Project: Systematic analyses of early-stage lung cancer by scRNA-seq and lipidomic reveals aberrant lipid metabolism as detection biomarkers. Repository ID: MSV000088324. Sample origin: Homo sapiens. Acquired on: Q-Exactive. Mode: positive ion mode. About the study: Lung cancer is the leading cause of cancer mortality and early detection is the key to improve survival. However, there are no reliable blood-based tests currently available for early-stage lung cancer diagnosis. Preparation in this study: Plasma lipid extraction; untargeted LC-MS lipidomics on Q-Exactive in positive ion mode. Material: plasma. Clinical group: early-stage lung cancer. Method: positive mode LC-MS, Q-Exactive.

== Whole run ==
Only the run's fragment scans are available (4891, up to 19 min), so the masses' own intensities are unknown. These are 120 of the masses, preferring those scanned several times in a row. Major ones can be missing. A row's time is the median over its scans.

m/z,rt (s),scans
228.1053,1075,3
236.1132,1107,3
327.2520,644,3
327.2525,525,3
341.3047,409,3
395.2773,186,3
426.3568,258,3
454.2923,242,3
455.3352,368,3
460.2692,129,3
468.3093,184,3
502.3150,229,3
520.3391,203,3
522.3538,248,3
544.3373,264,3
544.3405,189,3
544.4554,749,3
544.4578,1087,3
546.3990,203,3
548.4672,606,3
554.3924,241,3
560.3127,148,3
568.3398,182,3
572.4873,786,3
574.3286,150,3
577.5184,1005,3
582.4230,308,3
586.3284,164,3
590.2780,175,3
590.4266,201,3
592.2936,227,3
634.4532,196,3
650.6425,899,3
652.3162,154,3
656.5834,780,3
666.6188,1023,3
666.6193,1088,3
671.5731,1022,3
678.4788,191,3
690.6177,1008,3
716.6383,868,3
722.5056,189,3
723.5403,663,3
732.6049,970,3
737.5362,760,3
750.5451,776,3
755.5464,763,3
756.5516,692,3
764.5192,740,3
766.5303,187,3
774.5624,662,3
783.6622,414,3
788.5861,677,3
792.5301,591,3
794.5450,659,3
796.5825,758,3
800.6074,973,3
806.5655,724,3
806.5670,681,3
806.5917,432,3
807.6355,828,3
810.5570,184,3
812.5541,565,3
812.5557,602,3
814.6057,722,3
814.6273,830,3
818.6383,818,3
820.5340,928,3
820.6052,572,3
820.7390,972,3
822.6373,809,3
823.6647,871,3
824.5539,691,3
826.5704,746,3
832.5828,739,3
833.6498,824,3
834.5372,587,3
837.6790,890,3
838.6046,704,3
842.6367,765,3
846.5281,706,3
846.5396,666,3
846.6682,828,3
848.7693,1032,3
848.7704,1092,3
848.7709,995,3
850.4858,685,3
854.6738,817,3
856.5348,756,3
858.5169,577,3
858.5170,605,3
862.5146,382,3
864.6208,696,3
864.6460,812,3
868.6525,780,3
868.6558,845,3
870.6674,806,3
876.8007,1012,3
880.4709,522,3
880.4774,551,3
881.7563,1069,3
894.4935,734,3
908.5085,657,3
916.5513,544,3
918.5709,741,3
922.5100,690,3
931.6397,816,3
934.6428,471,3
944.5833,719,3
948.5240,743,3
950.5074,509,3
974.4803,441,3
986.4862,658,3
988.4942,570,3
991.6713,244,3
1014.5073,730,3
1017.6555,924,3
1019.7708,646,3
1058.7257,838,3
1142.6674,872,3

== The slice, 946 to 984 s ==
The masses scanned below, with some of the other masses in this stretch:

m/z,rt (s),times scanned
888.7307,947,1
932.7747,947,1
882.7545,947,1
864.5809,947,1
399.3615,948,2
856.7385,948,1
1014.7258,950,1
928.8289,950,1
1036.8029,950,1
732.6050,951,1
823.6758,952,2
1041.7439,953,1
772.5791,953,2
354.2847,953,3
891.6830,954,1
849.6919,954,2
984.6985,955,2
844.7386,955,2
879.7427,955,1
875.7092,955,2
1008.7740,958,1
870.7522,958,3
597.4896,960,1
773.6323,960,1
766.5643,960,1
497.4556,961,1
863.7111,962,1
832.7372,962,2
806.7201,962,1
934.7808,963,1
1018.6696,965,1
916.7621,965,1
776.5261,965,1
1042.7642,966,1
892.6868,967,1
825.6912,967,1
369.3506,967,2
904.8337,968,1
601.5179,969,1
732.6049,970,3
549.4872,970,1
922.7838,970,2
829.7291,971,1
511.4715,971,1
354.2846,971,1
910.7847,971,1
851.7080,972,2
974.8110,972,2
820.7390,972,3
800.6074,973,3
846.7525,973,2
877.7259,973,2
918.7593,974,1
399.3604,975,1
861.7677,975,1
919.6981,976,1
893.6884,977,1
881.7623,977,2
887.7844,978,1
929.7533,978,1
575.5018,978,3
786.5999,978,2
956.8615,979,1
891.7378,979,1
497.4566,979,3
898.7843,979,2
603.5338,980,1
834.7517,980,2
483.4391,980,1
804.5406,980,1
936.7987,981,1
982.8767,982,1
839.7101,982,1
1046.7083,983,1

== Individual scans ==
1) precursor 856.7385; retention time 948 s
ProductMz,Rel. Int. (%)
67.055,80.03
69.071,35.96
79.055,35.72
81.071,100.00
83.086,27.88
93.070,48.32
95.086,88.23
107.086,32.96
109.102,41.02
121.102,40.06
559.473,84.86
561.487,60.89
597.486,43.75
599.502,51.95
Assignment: [M+NH4]+ of TG 51:5, C54H94O6 (rule-based lipid annotation).
Assigned peaks: m/z 599.502 C39H67O4+ | m/z 597.486 C39H65O4+ | m/z 561.487 C36H65O4+ | m/z 559.473 C36H63O4+ | m/z 121.102 C9H13+ | m/z 109.102 C8H13+ | m/z 107.086 C8H11+ | m/z 95.086 C7H11+ | m/z 93.070 C7H9+ | m/z 83.086 C6H11+ | m/z 81.071 C6H9+ | m/z 79.055 C6H7+ | m/z 69.071 C5H9+ | m/z 67.055 C5H7+

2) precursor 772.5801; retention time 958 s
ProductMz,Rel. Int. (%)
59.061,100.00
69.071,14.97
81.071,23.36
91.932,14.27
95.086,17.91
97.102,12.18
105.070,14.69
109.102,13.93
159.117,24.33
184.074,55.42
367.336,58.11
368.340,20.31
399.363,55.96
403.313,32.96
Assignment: Formula only (level 4): ion C43H83NO8P+; adduct uncertain.
Assigned peaks: m/z 399.363 C28H47O+ | m/z 367.336 C27H43+ | m/z 184.074 C5H15NO4P+ | m/z 159.117 C12H15+ | m/z 109.102 C8H13+ | m/z 105.070 C8H9+ | m/z 97.102 C7H13+ | m/z 95.086 C7H11+ | m/z 81.071 C6H9+ | m/z 69.071 C5H9+

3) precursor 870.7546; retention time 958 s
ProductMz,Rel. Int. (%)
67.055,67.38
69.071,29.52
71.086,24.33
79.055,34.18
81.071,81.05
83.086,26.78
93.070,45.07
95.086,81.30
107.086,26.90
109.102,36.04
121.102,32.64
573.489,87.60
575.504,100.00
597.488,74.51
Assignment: [M+NH4]+ of TG 52:5, C55H96O6 (rule-based lipid annotation).
Assigned peaks: m/z 597.488 C39H65O4+ | m/z 575.504 C37H67O4+ | m/z 573.489 C37H65O4+ | m/z 121.102 C9H13+ | m/z 109.102 C8H13+ | m/z 107.086 C8H11+ | m/z 95.086 C7H11+ | m/z 93.070 C7H9+ | m/z 83.086 C6H11+ | m/z 81.071 C6H9+ | m/z 79.055 C6H7+ | m/z 71.086 C5H11+ | m/z 69.071 C5H9+ | m/z 67.055 C5H7+

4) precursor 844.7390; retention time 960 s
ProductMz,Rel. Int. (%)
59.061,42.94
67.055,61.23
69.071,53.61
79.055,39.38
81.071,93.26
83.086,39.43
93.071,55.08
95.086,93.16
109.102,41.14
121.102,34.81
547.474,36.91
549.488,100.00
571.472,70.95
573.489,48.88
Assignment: Level 3: TG 50:4 | C53H94O6 | [M+NH4]+.
Assigned peaks: m/z 573.489 C37H65O4+ | m/z 571.472 C37H63O4+ | m/z 549.488 C35H65O4+ | m/z 547.474 C35H63O4+ | m/z 121.102 C9H13+ | m/z 109.102 C8H13+ | m/z 95.086 C7H11+ | m/z 93.071 C7H9+ | m/z 83.086 C6H11+ | m/z 81.071 C6H9+ | m/z 79.055 C6H7+ | m/z 69.071 C5H9+ | m/z 67.055 C5H7+

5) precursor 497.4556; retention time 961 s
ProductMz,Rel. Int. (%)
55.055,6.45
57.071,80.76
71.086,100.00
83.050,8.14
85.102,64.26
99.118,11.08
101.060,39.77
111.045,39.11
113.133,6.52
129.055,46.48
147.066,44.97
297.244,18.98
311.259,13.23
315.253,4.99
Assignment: Ion formula C31H61O4+; adduct and structure open. Likely class: Fatty Acyls.
Assigned peaks: m/z 315.253 C18H35O4+ | m/z 311.259 C19H35O3+ | m/z 297.244 C18H33O3+ | m/z 147.066 C6H11O4+ | m/z 129.055 C6H9O3+ | m/z 113.133 C8H17+ | m/z 111.045 C6H7O2+ | m/z 101.060 C5H9O2+ | m/z 99.118 C7H15+ | m/z 85.102 C6H13+ | m/z 83.050 C5H7O+ | m/z 71.086 C5H11+ | m/z 57.071 C4H9+ | m/z 55.055 C4H7+

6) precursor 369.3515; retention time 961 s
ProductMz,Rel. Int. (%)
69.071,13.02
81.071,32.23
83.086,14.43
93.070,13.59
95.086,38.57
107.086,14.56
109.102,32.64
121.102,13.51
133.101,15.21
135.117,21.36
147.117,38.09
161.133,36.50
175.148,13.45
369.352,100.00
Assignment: Ion formula C27H45+; adduct and structure open.
Assigned peaks: m/z 369.352 C27H45+ precursor | m/z 175.148 C13H19+ | m/z 161.133 C12H17+ | m/z 147.117 C11H15+ | m/z 135.117 C10H15+ | m/z 133.101 C10H13+ | m/z 121.102 C9H13+ | m/z 109.102 C8H13+ | m/z 107.086 C8H11+ | m/z 95.086 C7H11+ | m/z 93.070 C7H9+ | m/z 83.086 C6H11+ | m/z 81.071 C6H9+ | m/z 69.071 C5H9+

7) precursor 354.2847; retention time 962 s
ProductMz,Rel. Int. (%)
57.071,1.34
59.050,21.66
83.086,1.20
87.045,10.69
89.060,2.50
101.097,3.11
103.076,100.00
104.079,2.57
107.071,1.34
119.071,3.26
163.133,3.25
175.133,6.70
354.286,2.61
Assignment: C17H40NO6+; most likely C17H36O6 as [M+NH4]+. No structure assigned. Likely class: Organooxygen compounds.
Chance of each structure for C17H36O6 [M+NH4]+: CCCCOCCOCCOCOCCOCCOCCCC: 0.42 | none of these: 0.58
Assigned peaks: m/z 354.286 C17H40NO6+ precursor | m/z 175.133 C9H19O3+ | m/z 103.076 C5H11O2+ | m/z 87.045 C4H7O2+ | m/z 59.050 C3H7O+

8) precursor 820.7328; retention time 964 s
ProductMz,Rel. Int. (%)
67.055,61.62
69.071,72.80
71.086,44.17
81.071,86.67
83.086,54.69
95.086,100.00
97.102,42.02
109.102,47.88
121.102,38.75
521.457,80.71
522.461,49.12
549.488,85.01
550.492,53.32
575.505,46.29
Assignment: C51H98NO6+; most likely C51H94O6 as [M+NH4]+. No structure assigned. Likely class: Glycerolipids.
Assigned peaks: m/z 575.505 C37H67O4+ | m/z 549.488 C35H65O4+ | m/z 521.457 C33H61O4+ | m/z 121.102 C9H13+ | m/z 109.102 C8H13+ | m/z 97.102 C7H13+ | m/z 95.086 C7H11+ | m/z 83.086 C6H11+ | m/z 81.071 C6H9+ | m/z 71.086 C5H11+ | m/z 69.071 C5H9+ | m/z 67.055 C5H7+

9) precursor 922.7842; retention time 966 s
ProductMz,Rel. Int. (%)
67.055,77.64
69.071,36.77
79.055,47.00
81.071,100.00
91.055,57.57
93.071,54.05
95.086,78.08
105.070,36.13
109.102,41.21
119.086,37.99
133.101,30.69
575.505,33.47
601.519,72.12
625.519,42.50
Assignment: [M+NH4]+ of TG 56:7, C59H100O6 (rule-based lipid annotation).
Assigned peaks: m/z 625.519 C41H69O4+ | m/z 601.519 C39H69O4+ | m/z 575.505 C37H67O4+ | m/z 133.101 C10H13+ | m/z 119.086 C9H11+ | m/z 109.102 C8H13+ | m/z 105.070 C8H9+ | m/z 95.086 C7H11+ | m/z 93.071 C7H9+ | m/z 91.055 C7H7+ | m/z 81.071 C6H9+ | m/z 79.055 C6H7+ | m/z 69.071 C5H9+ | m/z 67.055 C5H7+

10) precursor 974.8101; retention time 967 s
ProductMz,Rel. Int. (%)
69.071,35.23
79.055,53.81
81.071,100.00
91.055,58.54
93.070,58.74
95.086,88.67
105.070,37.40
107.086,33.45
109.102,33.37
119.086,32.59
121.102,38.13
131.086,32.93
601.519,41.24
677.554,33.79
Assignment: Tentative composition C63H108NO6+.
Assigned peaks: m/z 677.554 C45H73O4+ | m/z 601.519 C39H69O4+ | m/z 131.086 C10H11+ | m/z 121.102 C9H13+ | m/z 119.086 C9H11+ | m/z 109.102 C8H13+ | m/z 107.086 C8H11+ | m/z 105.070 C8H9+ | m/z 95.086 C7H11+ | m/z 93.070 C7H9+ | m/z 91.055 C7H7+ | m/z 81.071 C6H9+ | m/z 79.055 C6H7+ | m/z 69.071 C5H9+

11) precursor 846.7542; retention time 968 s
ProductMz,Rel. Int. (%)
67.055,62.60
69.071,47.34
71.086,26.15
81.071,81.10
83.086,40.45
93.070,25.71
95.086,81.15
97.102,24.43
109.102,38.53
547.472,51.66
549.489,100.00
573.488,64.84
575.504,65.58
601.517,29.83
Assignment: Lipid: TG 50:3 (C53H96O6, [M+NH4]+).
Assigned peaks: m/z 601.517 C39H69O4+ | m/z 575.504 C37H67O4+ | m/z 573.488 C37H65O4+ | m/z 549.489 C35H65O4+ | m/z 547.472 C35H63O4+ | m/z 109.102 C8H13+ | m/z 97.102 C7H13+ | m/z 95.086 C7H11+ | m/z 93.070 C7H9+ | m/z 83.086 C6H11+ | m/z 81.071 C6H9+ | m/z 71.086 C5H11+ | m/z 69.071 C5H9+ | m/z 67.055 C5H7+

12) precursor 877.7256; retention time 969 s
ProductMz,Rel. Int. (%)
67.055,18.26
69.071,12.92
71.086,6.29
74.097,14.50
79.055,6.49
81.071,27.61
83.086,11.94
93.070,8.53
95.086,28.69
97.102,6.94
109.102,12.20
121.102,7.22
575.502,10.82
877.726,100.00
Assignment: Tentative composition C55H98NaO6+. Likely class: Glycerolipids.
Assigned peaks: m/z 877.726 C55H98NaO6+ precursor | m/z 121.102 C9H13+ | m/z 109.102 C8H13+ | m/z 97.102 C7H13+ | m/z 95.086 C7H11+ | m/z 93.070 C7H9+ | m/z 83.086 C6H11+ | m/z 81.071 C6H9+ | m/z 79.055 C6H7+ | m/z 71.086 C5H11+ | m/z 69.071 C5H9+ | m/z 67.055 C5H7+

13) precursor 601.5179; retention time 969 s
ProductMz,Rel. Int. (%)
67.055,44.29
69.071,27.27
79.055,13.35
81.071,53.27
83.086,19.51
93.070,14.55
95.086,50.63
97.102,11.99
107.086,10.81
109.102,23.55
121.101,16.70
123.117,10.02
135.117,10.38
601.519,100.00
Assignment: C39H69O4+; most likely C39H70O5 as [M+H-H2O]+. No structure assigned. Likely class: Glycerolipids.
Assigned peaks: m/z 601.519 C39H69O4+ precursor | m/z 135.117 C10H15+ | m/z 123.117 C9H15+ | m/z 121.101 C9H13+ | m/z 109.102 C8H13+ | m/z 107.086 C8H11+ | m/z 97.102 C7H13+ | m/z 95.086 C7H11+ | m/z 93.070 C7H9+ | m/z 83.086 C6H11+ | m/z 81.071 C6H9+ | m/z 79.055 C6H7+ | m/z 69.071 C5H9+ | m/z 67.055 C5H7+

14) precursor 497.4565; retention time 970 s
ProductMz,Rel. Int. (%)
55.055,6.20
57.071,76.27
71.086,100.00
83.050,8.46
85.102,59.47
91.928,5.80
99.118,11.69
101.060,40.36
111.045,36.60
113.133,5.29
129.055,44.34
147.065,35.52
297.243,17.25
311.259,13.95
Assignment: Ion formula C31H61O4+; adduct and structure open. Likely class: Fatty Acyls.
Assigned peaks: m/z 311.259 C19H35O3+ | m/z 297.243 C18H33O3+ | m/z 147.065 C6H11O4+ | m/z 129.055 C6H9O3+ | m/z 113.133 C8H17+ | m/z 111.045 C6H7O2+ | m/z 101.060 C5H9O2+ | m/z 99.118 C7H15+ | m/z 85.102 C6H13+ | m/z 83.050 C5H7O+ | m/z 71.086 C5H11+ | m/z 57.071 C4H9+ | m/z 55.055 C4H7+

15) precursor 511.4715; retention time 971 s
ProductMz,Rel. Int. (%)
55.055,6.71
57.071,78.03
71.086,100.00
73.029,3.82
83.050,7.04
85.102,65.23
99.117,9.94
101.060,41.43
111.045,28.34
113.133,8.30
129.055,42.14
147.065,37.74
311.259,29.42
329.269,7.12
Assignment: Ion formula C32H63O4+; adduct and structure open. Likely class: Fatty Acyls.
Assigned peaks: m/z 329.269 C19H37O4+ | m/z 311.259 C19H35O3+ | m/z 147.065 C6H11O4+ | m/z 129.055 C6H9O3+ | m/z 113.133 C8H17+ | m/z 111.045 C6H7O2+ | m/z 101.060 C5H9O2+ | m/z 99.117 C7H15+ | m/z 85.102 C6H13+ | m/z 83.050 C5H7O+ | m/z 71.086 C5H11+ | m/z 57.071 C4H9+ | m/z 55.055 C4H7+

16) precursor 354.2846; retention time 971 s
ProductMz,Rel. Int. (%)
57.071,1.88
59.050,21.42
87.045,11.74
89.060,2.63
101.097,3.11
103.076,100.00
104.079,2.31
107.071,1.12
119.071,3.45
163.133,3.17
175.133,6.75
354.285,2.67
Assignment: C17H40NO6+; most likely C17H36O6 as [M+NH4]+. No structure assigned. Likely class: Organooxygen compounds.
Chance of each structure for C17H36O6 [M+NH4]+: CCCCOCCOCCOCOCCOCCOCCCC: 0.42 | none of these: 0.58
Assigned peaks: m/z 354.285 C17H40NO6+ precursor | m/z 175.133 C9H19O3+ | m/z 103.076 C5H11O2+ | m/z 87.045 C4H7O2+ | m/z 59.050 C3H7O+

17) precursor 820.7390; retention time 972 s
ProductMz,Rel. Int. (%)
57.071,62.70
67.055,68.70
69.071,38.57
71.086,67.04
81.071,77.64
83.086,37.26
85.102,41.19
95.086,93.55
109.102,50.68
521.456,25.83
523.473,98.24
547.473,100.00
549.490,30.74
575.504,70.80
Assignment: Ion formula C51H98NO6+; adduct and structure open.
Assigned peaks: m/z 575.504 C37H67O4+ | m/z 549.490 C35H65O4+ | m/z 547.473 C35H63O4+ | m/z 523.473 C33H63O4+ | m/z 521.456 C33H61O4+ | m/z 109.102 C8H13+ | m/z 95.086 C7H11+ | m/z 85.102 C6H13+ | m/z 83.086 C6H11+ | m/z 81.071 C6H9+ | m/z 71.086 C5H11+ | m/z 69.071 C5H9+ | m/z 67.055 C5H7+ | m/z 57.071 C4H9+

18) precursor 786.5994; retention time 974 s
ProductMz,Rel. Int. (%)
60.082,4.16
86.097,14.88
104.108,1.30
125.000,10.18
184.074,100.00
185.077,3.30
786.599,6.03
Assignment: Fragments are those of a phosphatidylcholine. Mass fits PC 36:2, C44H84NO8P, as [M+H]+.
Assigned peaks: m/z 786.599 C44H85NO8P+ precursor | m/z 184.074 C5H15NO4P+ | m/z 125.000 C2H6O4P+ | m/z 86.097 C5H12N+ | m/z 60.082 C3H10N+

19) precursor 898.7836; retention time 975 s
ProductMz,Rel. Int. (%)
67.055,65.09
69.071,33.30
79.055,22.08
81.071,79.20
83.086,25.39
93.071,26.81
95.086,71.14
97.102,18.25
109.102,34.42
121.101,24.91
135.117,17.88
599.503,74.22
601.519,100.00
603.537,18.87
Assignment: Lipid: TG 54:5 (C57H100O6, [M+NH4]+).
Assigned peaks: m/z 603.537 C39H71O4+ | m/z 601.519 C39H69O4+ | m/z 599.503 C39H67O4+ | m/z 135.117 C10H15+ | m/z 121.101 C9H13+ | m/z 109.102 C8H13+ | m/z 97.102 C7H13+ | m/z 95.086 C7H11+ | m/z 93.071 C7H9+ | m/z 83.086 C6H11+ | m/z 81.071 C6H9+ | m/z 79.055 C6H7+ | m/z 69.071 C5H9+ | m/z 67.055 C5H7+

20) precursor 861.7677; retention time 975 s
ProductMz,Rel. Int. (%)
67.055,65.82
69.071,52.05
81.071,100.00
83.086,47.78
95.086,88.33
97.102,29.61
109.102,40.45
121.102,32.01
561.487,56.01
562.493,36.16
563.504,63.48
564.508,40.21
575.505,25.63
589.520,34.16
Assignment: Tentative composition C53H101N2O6+. Another ion of the same compound would help confirm this.
Assigned peaks: m/z 121.102 C9H13+ | m/z 109.102 C8H13+ | m/z 97.102 C7H13+ | m/z 95.086 C7H11+ | m/z 83.086 C6H11+ | m/z 81.071 C6H9+ | m/z 69.071 C5H9+ | m/z 67.055 C5H7+

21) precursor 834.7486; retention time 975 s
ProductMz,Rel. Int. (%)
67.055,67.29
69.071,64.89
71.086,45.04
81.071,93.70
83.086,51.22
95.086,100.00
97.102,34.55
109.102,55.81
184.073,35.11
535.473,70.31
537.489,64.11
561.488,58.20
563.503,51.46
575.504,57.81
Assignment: Low-mass fragments fit 109.102 C8H13+, 97.102 C7H13+, 95.086 C7H11+, 83.086 C6H11+, 81.071 C6H9+, 71.086 C5H11+, 69.071 C5H9+, 67.055 C5H7+. No formula scored well. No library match.

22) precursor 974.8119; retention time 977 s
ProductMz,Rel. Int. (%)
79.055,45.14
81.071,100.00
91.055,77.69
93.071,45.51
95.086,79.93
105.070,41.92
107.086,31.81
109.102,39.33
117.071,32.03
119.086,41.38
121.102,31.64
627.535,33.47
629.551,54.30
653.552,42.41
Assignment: Ion formula C63H108NO6+; adduct and structure open.
Assigned peaks: m/z 653.552 C43H73O4+ | m/z 629.551 C41H73O4+ | m/z 627.535 C41H71O4+ | m/z 121.102 C9H13+ | m/z 119.086 C9H11+ | m/z 117.071 C9H9+ | m/z 109.102 C8H13+ | m/z 107.086 C8H11+ | m/z 105.070 C8H9+ | m/z 95.086 C7H11+ | m/z 93.071 C7H9+ | m/z 91.055 C7H7+ | m/z 81.071 C6H9+ | m/z 79.055 C6H7+

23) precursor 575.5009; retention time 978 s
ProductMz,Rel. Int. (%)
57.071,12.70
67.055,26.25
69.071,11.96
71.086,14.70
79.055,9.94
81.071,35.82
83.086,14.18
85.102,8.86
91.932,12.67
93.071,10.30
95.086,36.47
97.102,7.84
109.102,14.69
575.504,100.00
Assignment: C37H67O4+; most likely C37H68O5 as [M+H-H2O]+. No structure assigned. Likely class: Glycerolipids.
Assigned peaks: m/z 575.504 C37H67O4+ precursor | m/z 109.102 C8H13+ | m/z 97.102 C7H13+ | m/z 95.086 C7H11+ | m/z 93.071 C7H9+ | m/z 85.102 C6H13+ | m/z 83.086 C6H11+ | m/z 81.071 C6H9+ | m/z 79.055 C6H7+ | m/z 71.086 C5H11+ | m/z 69.071 C5H9+ | m/z 67.055 C5H7+ | m/z 57.071 C4H9+

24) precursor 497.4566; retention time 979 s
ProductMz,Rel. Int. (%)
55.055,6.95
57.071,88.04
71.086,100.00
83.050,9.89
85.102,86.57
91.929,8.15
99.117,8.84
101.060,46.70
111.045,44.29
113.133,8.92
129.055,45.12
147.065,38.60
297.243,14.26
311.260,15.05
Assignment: Ion formula C31H61O4+; adduct and structure open.
Assigned peaks: m/z 311.260 C19H35O3+ | m/z 297.243 C18H33O3+ | m/z 147.065 C6H11O4+ | m/z 129.055 C6H9O3+ | m/z 113.133 C8H17+ | m/z 111.045 C6H7O2+ | m/z 101.060 C5H9O2+ | m/z 99.117 C7H15+ | m/z 85.102 C6H13+ | m/z 83.050 C5H7O+ | m/z 71.086 C5H11+ | m/z 57.071 C4H9+ | m/z 55.055 C4H7+

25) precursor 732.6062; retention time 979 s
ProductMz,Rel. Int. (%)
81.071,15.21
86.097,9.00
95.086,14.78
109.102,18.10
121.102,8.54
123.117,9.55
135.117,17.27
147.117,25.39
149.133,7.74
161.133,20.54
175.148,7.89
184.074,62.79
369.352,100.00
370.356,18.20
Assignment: Low-mass fragments fit 121.102 C9H13+, 109.102 C8H13+, 95.086 C7H11+, 86.097 C5H12N+, 81.071 C6H9+. No formula scored well. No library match.

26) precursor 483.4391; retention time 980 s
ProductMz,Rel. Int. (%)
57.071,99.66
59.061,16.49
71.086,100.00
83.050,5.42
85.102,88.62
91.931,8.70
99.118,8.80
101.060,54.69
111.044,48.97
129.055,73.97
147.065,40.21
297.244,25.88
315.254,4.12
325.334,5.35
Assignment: C30H59O4+; most likely C30H58O4 as [M+H]+. No structure assigned.
Chance of each structure for C30H58O4 [M+H]+: bis(10-methylundecyl) hexanedioate, CC(C)CCCCCCCCCOC(=O)CCCCC(=O)OCCCCCCCCCC(C)C: 0.24 | didodecyl hexanedioate, CCCCCCCCCCCCOC(=O)CCCCC(=O)OCCCCCCCCCCCC: 0.09 | bis(2-ethyldecyl) hexanedioate, CCCCCCCCC(CC)COC(=O)CCCCC(=O)OCC(CC)CCCCCCCC: 0.05 | bis(2-butyloctyl) hexanedioate, CCCCCCC(CCCC)COC(=O)CCCCC(=O)OCC(CCCC)CCCCCC: 0.04 | none of these: 0.58
Assigned peaks: m/z 315.254 C18H35O4+ | m/z 297.244 C18H33O3+ | m/z 147.065 C6H11O4+ | m/z 129.055 C6H9O3+ | m/z 111.044 C6H7O2+ | m/z 101.060 C5H9O2+ | m/z 99.118 C7H15+ | m/z 85.102 C6H13+ | m/z 83.050 C5H7O+ | m/z 71.086 C5H11+ | m/z 57.071 C4H9+

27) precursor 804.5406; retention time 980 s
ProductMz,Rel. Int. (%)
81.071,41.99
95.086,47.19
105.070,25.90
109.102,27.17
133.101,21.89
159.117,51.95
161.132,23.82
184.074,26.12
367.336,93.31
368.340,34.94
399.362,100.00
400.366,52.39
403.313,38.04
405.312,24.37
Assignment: Low-mass fragments fit 109.102 C8H13+, 105.070 C8H9+, 95.086 C7H11+, 81.071 C6H9+. No formula scored well. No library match.

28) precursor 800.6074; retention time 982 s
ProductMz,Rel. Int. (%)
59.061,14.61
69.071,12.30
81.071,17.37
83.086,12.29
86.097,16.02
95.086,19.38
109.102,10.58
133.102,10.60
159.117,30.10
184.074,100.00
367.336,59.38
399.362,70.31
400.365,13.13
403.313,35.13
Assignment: Low-mass fragments fit 133.102 C10H13+, 109.102 C8H13+, 95.086 C7H11+, 86.097 C5H12N+, 83.086 C6H11+, 81.071 C6H9+, 69.071 C5H9+, 59.061 C2H7N2+. No formula scored well. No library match.

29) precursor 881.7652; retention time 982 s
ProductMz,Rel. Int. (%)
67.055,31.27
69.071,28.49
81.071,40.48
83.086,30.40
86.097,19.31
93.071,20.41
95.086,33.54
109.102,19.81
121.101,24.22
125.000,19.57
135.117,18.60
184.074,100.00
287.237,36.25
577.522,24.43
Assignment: Appears at about the same time as scan 19, and the two masses fit one molecule, C57H100O6, as [M+NH4]+ there and [M+H]+ here. Going by this scan only: Low-mass fragments fit 109.102 C8H13+, 95.086 C7H11+, 93.071 C7H9+, 86.097 C5H12N+, 83.086 C6H11+, 81.071 C6H9+, 69.071 C5H9+, 67.055 C5H7+. No formula scored well. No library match.

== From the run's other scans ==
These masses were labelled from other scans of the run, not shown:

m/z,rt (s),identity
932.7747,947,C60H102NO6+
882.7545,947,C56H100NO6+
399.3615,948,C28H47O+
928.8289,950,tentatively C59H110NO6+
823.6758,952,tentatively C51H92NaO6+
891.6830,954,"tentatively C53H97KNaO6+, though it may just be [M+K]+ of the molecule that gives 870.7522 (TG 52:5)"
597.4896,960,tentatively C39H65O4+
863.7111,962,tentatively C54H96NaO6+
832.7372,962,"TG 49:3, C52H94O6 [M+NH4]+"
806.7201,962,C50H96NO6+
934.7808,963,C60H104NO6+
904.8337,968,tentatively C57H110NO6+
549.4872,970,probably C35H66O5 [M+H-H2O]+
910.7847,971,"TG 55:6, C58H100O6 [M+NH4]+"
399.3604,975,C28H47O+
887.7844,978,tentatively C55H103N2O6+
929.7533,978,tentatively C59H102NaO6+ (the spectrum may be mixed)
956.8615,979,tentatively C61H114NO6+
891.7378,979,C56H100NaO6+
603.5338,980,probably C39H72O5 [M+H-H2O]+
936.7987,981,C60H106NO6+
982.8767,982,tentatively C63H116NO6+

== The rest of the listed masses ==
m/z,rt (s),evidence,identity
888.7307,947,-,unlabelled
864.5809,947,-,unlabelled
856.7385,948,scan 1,"TG 51:5, C54H94O6 [M+NH4]+"
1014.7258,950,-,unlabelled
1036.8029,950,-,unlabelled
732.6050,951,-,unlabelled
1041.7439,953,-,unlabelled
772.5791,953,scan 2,C43H83NO8P+
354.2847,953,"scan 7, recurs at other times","probably C17H36O6 [M+NH4]+ (perhaps background, or a peak's tail)"
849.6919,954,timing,probably [M+Na]+ of the molecule that gives 844.7386 (TG 50:4)
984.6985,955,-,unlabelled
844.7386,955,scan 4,"TG 50:4, C53H94O6 [M+NH4]+"
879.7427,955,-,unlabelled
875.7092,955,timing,probably [M+Na]+ of the molecule that gives 870.7522 (TG 52:5)
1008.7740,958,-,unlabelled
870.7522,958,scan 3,"TG 52:5, C55H96O6 [M+NH4]+"
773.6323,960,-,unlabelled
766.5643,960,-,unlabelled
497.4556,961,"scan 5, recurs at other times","C31H61O4+ (perhaps background, or a peak's tail)"
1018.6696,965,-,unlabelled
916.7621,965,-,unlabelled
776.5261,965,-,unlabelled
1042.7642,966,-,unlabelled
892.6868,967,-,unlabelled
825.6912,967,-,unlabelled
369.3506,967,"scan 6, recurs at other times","C27H45+ (perhaps background, or a peak's tail)"
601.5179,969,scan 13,probably C39H70O5 [M+H-H2O]+
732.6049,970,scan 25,unlabelled
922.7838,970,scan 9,"TG 56:7, C59H100O6 [M+NH4]+"
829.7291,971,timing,probably [M+H]+ of the molecule that gives 846.7525 (TG 50:3)
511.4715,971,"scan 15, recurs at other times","C32H63O4+ (perhaps background, or a peak's tail)"
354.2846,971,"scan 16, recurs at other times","probably C17H36O6 [M+NH4]+ (perhaps background, or a peak's tail)"
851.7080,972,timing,probably [M+Na]+ of the molecule that gives 846.7525 (TG 50:3)
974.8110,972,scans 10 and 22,tentatively C63H108NO6+
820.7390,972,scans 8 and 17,probably C51H94O6 [M+NH4]+
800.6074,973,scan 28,unlabelled
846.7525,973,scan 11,"TG 50:3, C53H96O6 [M+NH4]+"
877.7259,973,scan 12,tentatively C55H98NaO6+
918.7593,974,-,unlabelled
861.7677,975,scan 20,tentatively C53H101N2O6+
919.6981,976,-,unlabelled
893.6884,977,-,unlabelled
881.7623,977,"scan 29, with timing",probably [M+H]+ of the molecule that gives 898.7843 (TG 54:5)
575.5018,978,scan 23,probably C37H68O5 [M+H-H2O]+
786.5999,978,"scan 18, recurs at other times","PC 36:2, C44H84NO8P [M+H]+ (perhaps background, or a peak's tail)"
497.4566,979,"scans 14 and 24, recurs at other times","C31H61O4+ (perhaps background, or a peak's tail)"
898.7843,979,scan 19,"TG 54:5, C57H100O6 [M+NH4]+"
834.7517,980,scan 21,unlabelled
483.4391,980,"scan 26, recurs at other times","probably C30H58O4 [M+H]+ (perhaps background, or a peak's tail)"
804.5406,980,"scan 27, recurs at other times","unlabelled (perhaps background, or a peak's tail)"
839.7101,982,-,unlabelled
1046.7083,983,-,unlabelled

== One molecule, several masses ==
- At 955 s, 2 masses probably come from one molecule, TG 50:4 (C53H94O6): 844.7386 [M+NH4]+ and 849.6919 [M+Na]+.
- At 958 s, 2 masses probably come from one molecule, TG 52:5 (C55H96O6): 870.7522 [M+NH4]+ and 875.7092 [M+Na]+.
- At 973 s, 3 masses probably come from one molecule, TG 50:3 (C53H96O6): 846.7525 [M+NH4]+, 829.7291 [M+H]+ and 851.7080 [M+Na]+.
- At 979 s, 2 masses probably come from one molecule, TG 54:5 (C57H100O6): 898.7843 [M+NH4]+ and 881.7623 [M+H]+.